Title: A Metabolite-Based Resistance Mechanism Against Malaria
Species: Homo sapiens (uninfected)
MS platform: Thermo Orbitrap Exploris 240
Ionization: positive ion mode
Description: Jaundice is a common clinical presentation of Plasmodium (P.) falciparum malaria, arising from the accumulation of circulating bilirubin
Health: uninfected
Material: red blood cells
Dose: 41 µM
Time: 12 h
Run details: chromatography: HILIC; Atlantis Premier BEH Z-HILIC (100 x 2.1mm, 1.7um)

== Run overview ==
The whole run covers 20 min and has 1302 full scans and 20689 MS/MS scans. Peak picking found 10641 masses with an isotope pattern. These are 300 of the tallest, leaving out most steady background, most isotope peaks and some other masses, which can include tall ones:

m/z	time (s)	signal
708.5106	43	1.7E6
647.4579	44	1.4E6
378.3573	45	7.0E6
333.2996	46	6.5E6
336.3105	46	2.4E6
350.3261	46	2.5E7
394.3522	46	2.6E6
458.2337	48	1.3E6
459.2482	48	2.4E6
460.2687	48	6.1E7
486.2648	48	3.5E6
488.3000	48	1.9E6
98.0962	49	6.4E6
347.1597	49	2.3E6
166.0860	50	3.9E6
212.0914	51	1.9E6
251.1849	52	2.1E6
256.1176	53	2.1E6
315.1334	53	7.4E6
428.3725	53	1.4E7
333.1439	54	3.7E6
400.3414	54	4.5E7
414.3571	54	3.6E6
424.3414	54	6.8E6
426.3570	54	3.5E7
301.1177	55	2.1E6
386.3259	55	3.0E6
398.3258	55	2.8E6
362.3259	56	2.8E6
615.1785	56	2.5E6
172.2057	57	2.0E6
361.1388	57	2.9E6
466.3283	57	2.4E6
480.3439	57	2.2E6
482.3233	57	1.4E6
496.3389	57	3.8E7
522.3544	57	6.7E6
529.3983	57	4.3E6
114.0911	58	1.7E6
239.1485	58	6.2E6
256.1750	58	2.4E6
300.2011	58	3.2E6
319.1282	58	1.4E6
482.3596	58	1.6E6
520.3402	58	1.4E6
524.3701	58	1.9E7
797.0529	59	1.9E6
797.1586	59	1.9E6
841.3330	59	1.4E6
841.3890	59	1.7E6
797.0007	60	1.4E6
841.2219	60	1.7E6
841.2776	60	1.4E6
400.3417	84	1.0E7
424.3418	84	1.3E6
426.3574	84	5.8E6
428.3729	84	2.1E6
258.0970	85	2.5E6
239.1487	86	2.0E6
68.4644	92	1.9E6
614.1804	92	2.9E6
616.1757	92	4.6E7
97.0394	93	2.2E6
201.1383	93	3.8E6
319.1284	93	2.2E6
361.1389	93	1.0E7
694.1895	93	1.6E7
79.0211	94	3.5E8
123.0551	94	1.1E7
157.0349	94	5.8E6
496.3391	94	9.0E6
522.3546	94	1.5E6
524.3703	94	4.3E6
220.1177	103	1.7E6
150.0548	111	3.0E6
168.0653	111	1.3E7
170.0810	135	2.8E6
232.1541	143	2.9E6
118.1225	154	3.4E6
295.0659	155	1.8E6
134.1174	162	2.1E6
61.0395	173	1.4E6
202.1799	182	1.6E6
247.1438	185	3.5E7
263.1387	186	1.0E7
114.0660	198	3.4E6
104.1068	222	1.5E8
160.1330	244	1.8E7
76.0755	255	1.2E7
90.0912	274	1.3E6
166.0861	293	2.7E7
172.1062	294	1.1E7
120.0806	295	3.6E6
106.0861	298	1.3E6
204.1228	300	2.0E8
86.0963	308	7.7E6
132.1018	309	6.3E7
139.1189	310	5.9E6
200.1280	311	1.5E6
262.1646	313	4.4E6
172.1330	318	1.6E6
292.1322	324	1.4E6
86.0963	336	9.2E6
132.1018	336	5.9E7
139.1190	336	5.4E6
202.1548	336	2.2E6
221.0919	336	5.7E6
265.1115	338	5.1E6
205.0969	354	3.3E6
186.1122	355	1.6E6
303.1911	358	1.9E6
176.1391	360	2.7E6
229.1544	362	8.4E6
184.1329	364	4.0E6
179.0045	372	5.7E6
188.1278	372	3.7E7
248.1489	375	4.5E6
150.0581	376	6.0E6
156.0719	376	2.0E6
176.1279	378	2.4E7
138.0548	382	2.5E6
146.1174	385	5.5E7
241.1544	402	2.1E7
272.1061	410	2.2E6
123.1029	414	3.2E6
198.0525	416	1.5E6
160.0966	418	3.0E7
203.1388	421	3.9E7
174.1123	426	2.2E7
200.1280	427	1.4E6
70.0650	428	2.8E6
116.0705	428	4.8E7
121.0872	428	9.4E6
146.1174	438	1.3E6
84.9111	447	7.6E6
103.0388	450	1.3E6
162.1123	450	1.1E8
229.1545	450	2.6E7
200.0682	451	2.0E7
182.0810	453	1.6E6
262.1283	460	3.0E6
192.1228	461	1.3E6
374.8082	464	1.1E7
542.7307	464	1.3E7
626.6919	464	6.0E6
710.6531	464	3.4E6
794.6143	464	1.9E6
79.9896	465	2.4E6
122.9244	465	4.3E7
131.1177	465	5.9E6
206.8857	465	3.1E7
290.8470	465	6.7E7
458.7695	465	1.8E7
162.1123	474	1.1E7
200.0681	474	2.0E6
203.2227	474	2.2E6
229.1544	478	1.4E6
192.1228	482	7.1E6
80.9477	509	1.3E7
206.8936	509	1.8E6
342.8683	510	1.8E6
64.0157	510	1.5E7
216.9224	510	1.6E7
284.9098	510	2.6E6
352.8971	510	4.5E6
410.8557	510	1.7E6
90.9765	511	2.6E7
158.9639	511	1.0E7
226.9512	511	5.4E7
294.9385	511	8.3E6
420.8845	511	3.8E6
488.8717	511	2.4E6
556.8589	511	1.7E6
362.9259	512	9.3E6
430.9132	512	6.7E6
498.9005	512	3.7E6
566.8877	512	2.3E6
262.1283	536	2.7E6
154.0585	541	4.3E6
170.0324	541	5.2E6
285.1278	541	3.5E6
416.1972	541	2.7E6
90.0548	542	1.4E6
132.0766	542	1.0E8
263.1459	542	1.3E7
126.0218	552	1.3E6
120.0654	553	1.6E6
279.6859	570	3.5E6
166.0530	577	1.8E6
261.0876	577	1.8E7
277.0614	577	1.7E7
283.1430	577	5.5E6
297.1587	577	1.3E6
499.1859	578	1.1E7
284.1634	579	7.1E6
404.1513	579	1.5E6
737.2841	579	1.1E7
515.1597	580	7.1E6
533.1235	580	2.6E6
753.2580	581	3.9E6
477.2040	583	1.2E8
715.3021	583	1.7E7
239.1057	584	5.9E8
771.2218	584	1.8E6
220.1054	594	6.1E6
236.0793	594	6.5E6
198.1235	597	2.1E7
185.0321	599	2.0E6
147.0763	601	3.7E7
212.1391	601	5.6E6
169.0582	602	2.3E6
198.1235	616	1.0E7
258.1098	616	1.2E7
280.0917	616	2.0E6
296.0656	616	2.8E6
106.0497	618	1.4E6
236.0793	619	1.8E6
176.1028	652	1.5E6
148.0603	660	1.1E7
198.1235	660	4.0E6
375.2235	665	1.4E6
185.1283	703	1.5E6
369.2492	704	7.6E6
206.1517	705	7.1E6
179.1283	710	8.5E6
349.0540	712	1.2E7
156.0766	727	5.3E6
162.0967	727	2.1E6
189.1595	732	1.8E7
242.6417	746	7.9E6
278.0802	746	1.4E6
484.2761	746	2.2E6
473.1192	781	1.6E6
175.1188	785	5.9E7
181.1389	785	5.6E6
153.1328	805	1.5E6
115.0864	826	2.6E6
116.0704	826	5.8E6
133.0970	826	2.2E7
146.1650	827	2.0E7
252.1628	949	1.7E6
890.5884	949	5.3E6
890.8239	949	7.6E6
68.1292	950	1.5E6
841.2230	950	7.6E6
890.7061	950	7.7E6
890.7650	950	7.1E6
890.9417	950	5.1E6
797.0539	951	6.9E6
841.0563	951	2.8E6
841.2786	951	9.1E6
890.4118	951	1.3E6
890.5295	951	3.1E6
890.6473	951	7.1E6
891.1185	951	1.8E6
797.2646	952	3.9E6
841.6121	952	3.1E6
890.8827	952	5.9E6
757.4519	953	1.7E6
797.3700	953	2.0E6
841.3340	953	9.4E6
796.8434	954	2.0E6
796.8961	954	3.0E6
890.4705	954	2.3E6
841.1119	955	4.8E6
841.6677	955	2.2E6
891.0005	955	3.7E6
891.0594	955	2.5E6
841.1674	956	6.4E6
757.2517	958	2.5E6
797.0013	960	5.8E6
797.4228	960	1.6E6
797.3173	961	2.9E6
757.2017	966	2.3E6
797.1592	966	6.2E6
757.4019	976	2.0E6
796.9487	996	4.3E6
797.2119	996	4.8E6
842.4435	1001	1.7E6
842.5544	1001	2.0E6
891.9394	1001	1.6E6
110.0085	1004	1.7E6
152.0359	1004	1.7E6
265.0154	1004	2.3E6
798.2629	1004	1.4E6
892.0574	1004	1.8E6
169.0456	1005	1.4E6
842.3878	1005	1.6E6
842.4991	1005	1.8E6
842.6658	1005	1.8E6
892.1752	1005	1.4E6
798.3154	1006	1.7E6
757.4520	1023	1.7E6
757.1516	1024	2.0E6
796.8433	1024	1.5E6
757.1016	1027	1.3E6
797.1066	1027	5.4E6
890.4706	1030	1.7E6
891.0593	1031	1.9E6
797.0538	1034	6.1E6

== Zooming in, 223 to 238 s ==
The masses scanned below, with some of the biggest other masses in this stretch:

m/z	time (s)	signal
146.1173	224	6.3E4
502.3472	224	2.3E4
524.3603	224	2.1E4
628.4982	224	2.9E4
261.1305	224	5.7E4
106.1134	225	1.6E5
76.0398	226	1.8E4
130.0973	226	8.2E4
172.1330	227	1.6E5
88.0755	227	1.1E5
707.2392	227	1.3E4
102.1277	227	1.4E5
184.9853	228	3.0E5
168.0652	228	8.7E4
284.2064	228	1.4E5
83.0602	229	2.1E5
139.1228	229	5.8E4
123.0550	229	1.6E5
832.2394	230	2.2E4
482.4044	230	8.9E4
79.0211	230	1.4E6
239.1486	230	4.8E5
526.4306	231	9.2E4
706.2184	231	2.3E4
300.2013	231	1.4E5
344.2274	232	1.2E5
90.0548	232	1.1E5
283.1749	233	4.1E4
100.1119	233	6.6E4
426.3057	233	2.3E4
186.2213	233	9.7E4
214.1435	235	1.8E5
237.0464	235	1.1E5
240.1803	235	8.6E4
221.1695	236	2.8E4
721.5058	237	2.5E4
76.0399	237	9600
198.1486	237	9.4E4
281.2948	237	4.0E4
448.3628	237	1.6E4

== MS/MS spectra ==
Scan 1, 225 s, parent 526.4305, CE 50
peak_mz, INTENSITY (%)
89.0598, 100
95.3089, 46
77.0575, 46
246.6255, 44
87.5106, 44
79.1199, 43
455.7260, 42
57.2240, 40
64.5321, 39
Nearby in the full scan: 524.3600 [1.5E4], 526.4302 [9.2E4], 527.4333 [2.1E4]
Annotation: Tentative composition C27H60NO8+. A better scan would help confirm this. Much of the strong signal is not assigned to this ion.

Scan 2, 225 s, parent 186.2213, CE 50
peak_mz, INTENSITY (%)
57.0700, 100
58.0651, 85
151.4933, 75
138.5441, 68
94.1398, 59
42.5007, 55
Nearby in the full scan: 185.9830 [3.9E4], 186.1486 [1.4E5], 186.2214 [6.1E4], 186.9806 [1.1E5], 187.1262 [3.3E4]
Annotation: Ion formula C12H28N+; adduct and structure open. A better scan would help confirm this. The spectrum may be mixed.

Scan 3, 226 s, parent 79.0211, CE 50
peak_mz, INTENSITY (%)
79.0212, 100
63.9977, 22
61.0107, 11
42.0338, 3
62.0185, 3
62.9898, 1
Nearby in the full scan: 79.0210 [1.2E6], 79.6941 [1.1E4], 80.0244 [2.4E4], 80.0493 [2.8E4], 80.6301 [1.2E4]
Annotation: Likely Dimethyl sulfoxide, C[S+](C)[O-] (C2H6OS, [M+H]+). (p = 0.90).
Possible structures for C2H6OS [M+H]+ (probability): Dimethyl sulfoxide, C[S+](C)[O-] 0.90 | other 0.10
Fragment ions: m/z 61.0107 C2H5S+ loss of H2O | m/z 62.9898 CH3OS+ loss of CH4 | m/z 79.0212 C2H7OS+ (precursor)

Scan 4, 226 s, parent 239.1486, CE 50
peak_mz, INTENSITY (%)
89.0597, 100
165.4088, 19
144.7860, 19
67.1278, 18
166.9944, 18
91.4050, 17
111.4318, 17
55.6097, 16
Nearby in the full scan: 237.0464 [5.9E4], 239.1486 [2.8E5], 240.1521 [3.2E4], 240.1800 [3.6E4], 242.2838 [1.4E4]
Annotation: Ion formula C10H23O6+; adduct and structure open. A better scan would help confirm this. Much of the strong signal is not assigned to this ion.

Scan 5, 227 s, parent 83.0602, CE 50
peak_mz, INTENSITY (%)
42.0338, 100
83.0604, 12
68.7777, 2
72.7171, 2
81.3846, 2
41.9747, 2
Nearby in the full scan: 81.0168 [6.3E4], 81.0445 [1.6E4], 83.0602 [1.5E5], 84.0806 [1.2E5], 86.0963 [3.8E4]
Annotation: Ion formula C4H7N2+; adduct and structure open. A better scan would help confirm this. (p = 0.98).
Fragment ions: m/z 42.0338 C2H4N+ loss of C2H3N | m/z 83.0604 C4H7N2+ (precursor)

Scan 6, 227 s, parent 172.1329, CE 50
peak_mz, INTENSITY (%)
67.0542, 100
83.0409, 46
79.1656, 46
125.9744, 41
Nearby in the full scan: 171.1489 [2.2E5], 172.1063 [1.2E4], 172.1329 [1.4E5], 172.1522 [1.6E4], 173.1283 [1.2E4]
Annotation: Ion formula C9H18NO2+; adduct and structure open. Much of the strong signal is not assigned to this ion.

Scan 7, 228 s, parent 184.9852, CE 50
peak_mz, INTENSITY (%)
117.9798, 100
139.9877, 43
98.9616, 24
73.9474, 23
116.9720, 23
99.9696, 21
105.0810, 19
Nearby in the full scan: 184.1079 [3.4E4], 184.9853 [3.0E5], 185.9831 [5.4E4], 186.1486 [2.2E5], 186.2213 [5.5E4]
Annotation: Reads as inorganic or metal-containing ion. (p = 0.80)

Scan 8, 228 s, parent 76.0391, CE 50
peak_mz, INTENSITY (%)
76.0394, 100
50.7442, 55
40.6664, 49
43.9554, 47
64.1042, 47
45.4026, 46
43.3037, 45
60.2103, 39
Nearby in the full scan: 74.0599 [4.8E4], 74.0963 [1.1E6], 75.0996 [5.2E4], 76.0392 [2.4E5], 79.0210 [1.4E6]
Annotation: Tentative composition C2H6NO2+. A better scan would help confirm this. Much of the strong signal is not assigned to this ion.

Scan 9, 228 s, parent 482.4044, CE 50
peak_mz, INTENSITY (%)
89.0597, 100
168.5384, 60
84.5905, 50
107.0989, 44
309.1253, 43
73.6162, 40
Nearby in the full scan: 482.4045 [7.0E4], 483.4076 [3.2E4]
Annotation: Ion formula C25H56NO7+; adduct and structure open. A better scan would help confirm this. Much of the strong signal is not assigned to this ion.

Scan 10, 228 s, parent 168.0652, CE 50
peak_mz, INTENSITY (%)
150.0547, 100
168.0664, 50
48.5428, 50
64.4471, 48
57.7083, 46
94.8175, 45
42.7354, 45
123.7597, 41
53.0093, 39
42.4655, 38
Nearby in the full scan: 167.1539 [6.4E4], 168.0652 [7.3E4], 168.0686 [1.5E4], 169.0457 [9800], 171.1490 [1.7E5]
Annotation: Ion formula C8H10NO3+; adduct and structure open. A better scan would help confirm this. Much of the strong signal is not assigned to this ion.

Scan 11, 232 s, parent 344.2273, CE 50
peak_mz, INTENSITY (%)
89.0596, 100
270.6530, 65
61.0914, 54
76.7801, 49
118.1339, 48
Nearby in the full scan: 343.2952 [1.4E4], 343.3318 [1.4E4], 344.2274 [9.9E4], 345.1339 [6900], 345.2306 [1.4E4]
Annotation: [M+NH4]+ of C14H30O8; best candidate, uncertain: heptaethylene glycol, OCCOCCOCCOCCOCCOCCOCCO. Much of the strong signal is not assigned to this ion.

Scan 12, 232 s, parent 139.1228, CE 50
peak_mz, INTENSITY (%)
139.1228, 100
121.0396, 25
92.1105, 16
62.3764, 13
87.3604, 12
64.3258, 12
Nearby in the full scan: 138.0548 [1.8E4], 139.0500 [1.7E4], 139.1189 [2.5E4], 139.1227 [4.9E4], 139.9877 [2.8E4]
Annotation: Ion formula C8H15N2+; adduct and structure open. A better scan would help confirm this.

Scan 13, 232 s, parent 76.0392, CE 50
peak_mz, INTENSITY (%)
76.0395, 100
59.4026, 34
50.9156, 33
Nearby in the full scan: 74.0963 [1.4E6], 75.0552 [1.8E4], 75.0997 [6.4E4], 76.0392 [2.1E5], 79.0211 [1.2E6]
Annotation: Ion formula C2H6NO2+; adduct and structure open. A better scan would help confirm this.

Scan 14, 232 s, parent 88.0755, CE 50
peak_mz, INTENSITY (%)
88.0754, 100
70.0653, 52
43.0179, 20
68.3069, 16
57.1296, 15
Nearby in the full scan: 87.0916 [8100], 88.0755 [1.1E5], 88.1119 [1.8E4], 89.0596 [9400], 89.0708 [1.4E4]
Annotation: Ion C4H10NO+, likely [M+H]+ of C4H9NO; structure open. (p = 0.88).
Possible structures for C4H9NO [M+H]+ (probability): Dimethylacetamide, CC(=O)N(C)C 0.12 | 3-aminobutan-2-one, CC(=O)C(C)N 0.07 | pyrrolidin-3-ol, OC1CCNC1 0.04 | 2-(1-Aziridinyl)ethanol, OCCN1CC1 0.03 | other 0.74
Fragment ions: m/z 43.0179 C2H3O+ loss of C2H7N | m/z 70.0653 C4H8N+ loss of H2O | m/z 88.0754 C4H10NO+ (precursor)

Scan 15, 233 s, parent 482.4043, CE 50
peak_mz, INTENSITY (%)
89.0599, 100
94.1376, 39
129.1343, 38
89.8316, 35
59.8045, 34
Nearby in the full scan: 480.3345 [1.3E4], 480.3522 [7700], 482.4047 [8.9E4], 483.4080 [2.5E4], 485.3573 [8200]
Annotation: Ion formula C25H56NO7+; adduct and structure open. A better scan would help confirm this. Much of the strong signal is not assigned to this ion.

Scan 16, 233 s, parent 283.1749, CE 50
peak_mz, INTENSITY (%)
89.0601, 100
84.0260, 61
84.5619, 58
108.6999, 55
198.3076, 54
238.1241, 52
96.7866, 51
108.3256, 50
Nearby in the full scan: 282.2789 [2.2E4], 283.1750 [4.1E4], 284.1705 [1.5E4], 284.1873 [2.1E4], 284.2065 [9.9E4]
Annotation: Tentative composition C12H27O7+. Much of the strong signal is not assigned to this ion.

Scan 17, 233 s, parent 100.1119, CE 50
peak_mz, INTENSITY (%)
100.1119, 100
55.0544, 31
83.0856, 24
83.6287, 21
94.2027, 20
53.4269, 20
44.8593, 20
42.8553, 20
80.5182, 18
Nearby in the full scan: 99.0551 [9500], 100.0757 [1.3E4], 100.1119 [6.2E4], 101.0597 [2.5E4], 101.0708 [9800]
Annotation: Ion formula C6H14N+; adduct and structure open.

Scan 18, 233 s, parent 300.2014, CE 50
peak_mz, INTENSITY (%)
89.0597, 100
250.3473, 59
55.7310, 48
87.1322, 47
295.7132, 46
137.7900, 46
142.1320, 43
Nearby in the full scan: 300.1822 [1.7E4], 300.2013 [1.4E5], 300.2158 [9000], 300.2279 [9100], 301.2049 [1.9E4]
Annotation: Tentative composition C12H30NO7+. A better scan would help confirm this. Much of the strong signal is not assigned to this ion.

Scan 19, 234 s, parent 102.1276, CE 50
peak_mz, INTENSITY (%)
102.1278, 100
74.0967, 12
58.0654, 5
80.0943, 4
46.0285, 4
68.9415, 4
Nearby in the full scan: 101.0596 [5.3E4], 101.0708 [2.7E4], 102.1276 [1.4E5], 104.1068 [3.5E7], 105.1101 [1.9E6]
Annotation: Ion C6H16N+, likely [M+H]+ of C6H15N; structure open. (p = 0.86). Class: Organonitrogen compounds.
Possible structures for C6H15N [M+H]+ (probability): Triethylamine, CCN(CC)CC 0.41 | hexylamine, CCCCCCN 0.17 | methanidyl(pentan-2-yl)azanium, [CH2-][NH2+]C(C)CCC 0.04 | other 0.38
Fragment ions: m/z 58.0654 C3H8N+ loss of C3H8 | m/z 74.0967 C4H12N+ loss of C2H4 | m/z 102.1278 C6H16N+ (precursor)

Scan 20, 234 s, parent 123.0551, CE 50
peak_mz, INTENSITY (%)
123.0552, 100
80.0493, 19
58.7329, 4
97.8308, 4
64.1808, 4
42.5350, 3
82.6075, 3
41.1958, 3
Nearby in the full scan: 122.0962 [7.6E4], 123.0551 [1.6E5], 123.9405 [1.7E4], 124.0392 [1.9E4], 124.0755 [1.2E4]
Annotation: Ion formula C6H7N2O+; adduct and structure open. A better scan would help confirm this.

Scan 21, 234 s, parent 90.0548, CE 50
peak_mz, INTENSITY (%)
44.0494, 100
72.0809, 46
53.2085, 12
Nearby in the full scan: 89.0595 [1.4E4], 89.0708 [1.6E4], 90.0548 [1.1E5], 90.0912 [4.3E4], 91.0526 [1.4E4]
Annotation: [M+H]+ of C3H7NO2; best candidate, uncertain: Alanine, CC(N)C(=O)O. (p = 0.51). Class: Carboxylic acids and derivatives.
Possible structures for C3H7NO2 [M+H]+ (probability): Alanine, CC(N)C(=O)O 0.51 | Sarcosine, CNCC(=O)O 0.13 | other 0.36
Fragment ions: m/z 44.0494 C2H6N+ loss of CH2O2

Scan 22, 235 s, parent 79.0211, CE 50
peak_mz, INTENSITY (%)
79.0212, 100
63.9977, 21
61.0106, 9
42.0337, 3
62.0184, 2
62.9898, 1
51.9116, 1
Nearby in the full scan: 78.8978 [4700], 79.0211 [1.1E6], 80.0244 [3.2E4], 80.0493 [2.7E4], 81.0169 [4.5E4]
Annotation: Likely Dimethyl sulfoxide, C[S+](C)[O-] (C2H6OS, [M+H]+). (p = 0.90).
Possible structures for C2H6OS [M+H]+ (probability): Dimethyl sulfoxide, C[S+](C)[O-] 0.90 | other 0.10
Fragment ions: m/z 61.0106 C2H5S+ loss of H2O | m/z 62.9898 CH3OS+ loss of CH4 | m/z 79.0212 C2H7OS+ (precursor)

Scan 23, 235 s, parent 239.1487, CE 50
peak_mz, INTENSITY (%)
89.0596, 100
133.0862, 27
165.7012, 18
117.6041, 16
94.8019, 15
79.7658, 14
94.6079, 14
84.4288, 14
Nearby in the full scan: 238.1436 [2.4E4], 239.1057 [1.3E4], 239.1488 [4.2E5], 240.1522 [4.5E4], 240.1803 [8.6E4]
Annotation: Ion C10H23O6+, likely [M+H]+ of C10H22O6; structure open. A better scan would help confirm this. (p = 0.75).
Possible structures for C10H22O6 [M+H]+ (probability): pentaethylene glycol, OCCOCCOCCOCCOCCO 0.47 | other 0.53
Fragment ions: m/z 89.0596 C4H9O2+ | m/z 133.0862 C6H13O3+

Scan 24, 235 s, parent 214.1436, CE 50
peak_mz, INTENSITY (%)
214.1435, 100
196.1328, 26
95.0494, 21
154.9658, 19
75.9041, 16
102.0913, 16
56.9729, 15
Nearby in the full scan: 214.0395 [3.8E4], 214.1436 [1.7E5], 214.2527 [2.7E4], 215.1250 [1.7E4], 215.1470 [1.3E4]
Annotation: Tentative composition C11H20NO3+. (p = 0.73).
Possible structures for C11H19NO3 [M+H]+ (probability): 2-(1,4-oxazepan-4-yl)cyclopentane-1-carboxylic acid, O=C(O)C1CCCC1N1CCCOCC1 0.11 | other 0.89
Fragment ions: m/z 95.0494 C6H7O+ | m/z 102.0913 C5H12NO+ | m/z 196.1328 C11H18NO2+ loss of H2O | m/z 214.1435 C11H20NO3+ (precursor)

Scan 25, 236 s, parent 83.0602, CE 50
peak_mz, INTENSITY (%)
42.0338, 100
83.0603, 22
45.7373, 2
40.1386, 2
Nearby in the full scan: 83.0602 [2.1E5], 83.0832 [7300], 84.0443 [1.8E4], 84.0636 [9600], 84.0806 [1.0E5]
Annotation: Ion formula C4H7N2+; adduct and structure open. A better scan would help confirm this. (p = 0.98).
Fragment ions: m/z 42.0338 C2H4N+ loss of C2H3N | m/z 83.0603 C4H7N2+ (precursor)

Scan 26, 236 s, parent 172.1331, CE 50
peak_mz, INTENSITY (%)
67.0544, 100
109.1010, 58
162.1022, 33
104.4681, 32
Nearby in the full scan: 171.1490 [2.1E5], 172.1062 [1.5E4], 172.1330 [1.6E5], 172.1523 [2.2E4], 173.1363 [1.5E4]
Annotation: Ion formula C9H18NO2+; adduct and structure open. (p = 0.99).
Fragment ions: m/z 67.0544 C5H7+ | m/z 109.1010 C8H13+ loss of CH5NO2

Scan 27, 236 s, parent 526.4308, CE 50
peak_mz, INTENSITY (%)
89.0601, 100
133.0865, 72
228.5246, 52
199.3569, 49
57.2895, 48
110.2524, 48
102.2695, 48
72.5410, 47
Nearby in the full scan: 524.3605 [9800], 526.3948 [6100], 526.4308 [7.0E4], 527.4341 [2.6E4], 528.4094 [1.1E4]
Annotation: Tentative composition C27H60NO8+. A better scan would help confirm this. Much of the strong signal is not assigned to this ion.

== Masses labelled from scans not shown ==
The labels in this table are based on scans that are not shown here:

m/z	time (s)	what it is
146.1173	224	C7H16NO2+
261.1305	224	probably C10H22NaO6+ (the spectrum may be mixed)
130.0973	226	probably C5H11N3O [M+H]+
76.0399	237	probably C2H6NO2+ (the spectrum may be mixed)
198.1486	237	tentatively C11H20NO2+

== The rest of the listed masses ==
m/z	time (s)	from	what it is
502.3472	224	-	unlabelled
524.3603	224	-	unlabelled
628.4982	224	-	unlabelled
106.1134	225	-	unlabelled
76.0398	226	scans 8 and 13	tentatively C2H6NO2+ (the spectrum may be mixed)
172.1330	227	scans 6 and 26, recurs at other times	probably C9H18NO2+ (the spectrum may be mixed) (perhaps background, or a peak's tail)
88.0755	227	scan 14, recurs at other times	probably C4H9NO [M+H]+ (perhaps background, or a peak's tail)
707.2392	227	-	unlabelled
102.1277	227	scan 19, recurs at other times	probably C6H15N [M+H]+ (perhaps background, or a peak's tail)
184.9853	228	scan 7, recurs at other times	probably an inorganic or metal-containing ion (perhaps background, or a peak's tail)
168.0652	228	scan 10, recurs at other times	probably C8H10NO3+ (the spectrum may be mixed) (perhaps background, or a peak's tail)
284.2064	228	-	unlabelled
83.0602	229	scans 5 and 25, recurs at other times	probably C4H7N2+ (perhaps background, or a peak's tail)
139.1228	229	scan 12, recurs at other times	probably C8H15N2+ (perhaps background, or a peak's tail)
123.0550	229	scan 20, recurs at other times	probably C6H7N2O+ (perhaps background, or a peak's tail)
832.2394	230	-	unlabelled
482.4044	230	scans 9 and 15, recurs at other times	probably C25H56NO7+ (the spectrum may be mixed) (perhaps background, or a peak's tail)
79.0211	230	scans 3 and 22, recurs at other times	likely Dimethyl sulfoxide, C2H6OS [M+H]+, usually a lab contaminant (perhaps background, or a peak's tail)
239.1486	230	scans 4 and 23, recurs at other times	probably C10H22O6 [M+H]+ (perhaps background, or a peak's tail)
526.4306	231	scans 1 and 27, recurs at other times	tentatively C27H60NO8+ (the spectrum may be mixed) (perhaps background, or a peak's tail)
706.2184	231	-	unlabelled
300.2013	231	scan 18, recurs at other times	tentatively C12H30NO7+ (the spectrum may be mixed) (perhaps background, or a peak's tail)
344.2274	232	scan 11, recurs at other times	tentatively heptaethylene glycol, C14H30O8 [M+NH4]+ (the spectrum may be mixed), usually a lab contaminant (perhaps background, or a peak's tail)
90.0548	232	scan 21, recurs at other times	tentatively Alanine, C3H7NO2 [M+H]+ (perhaps background, or a peak's tail)
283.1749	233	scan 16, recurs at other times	tentatively C12H27O7+ (the spectrum may be mixed) (perhaps background, or a peak's tail)
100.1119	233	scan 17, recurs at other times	probably C6H14N+ (perhaps background, or a peak's tail)
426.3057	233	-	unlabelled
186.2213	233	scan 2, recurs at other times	probably C12H28N+ (the spectrum may be mixed) (perhaps background, or a peak's tail)
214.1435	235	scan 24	tentatively C11H20NO3+
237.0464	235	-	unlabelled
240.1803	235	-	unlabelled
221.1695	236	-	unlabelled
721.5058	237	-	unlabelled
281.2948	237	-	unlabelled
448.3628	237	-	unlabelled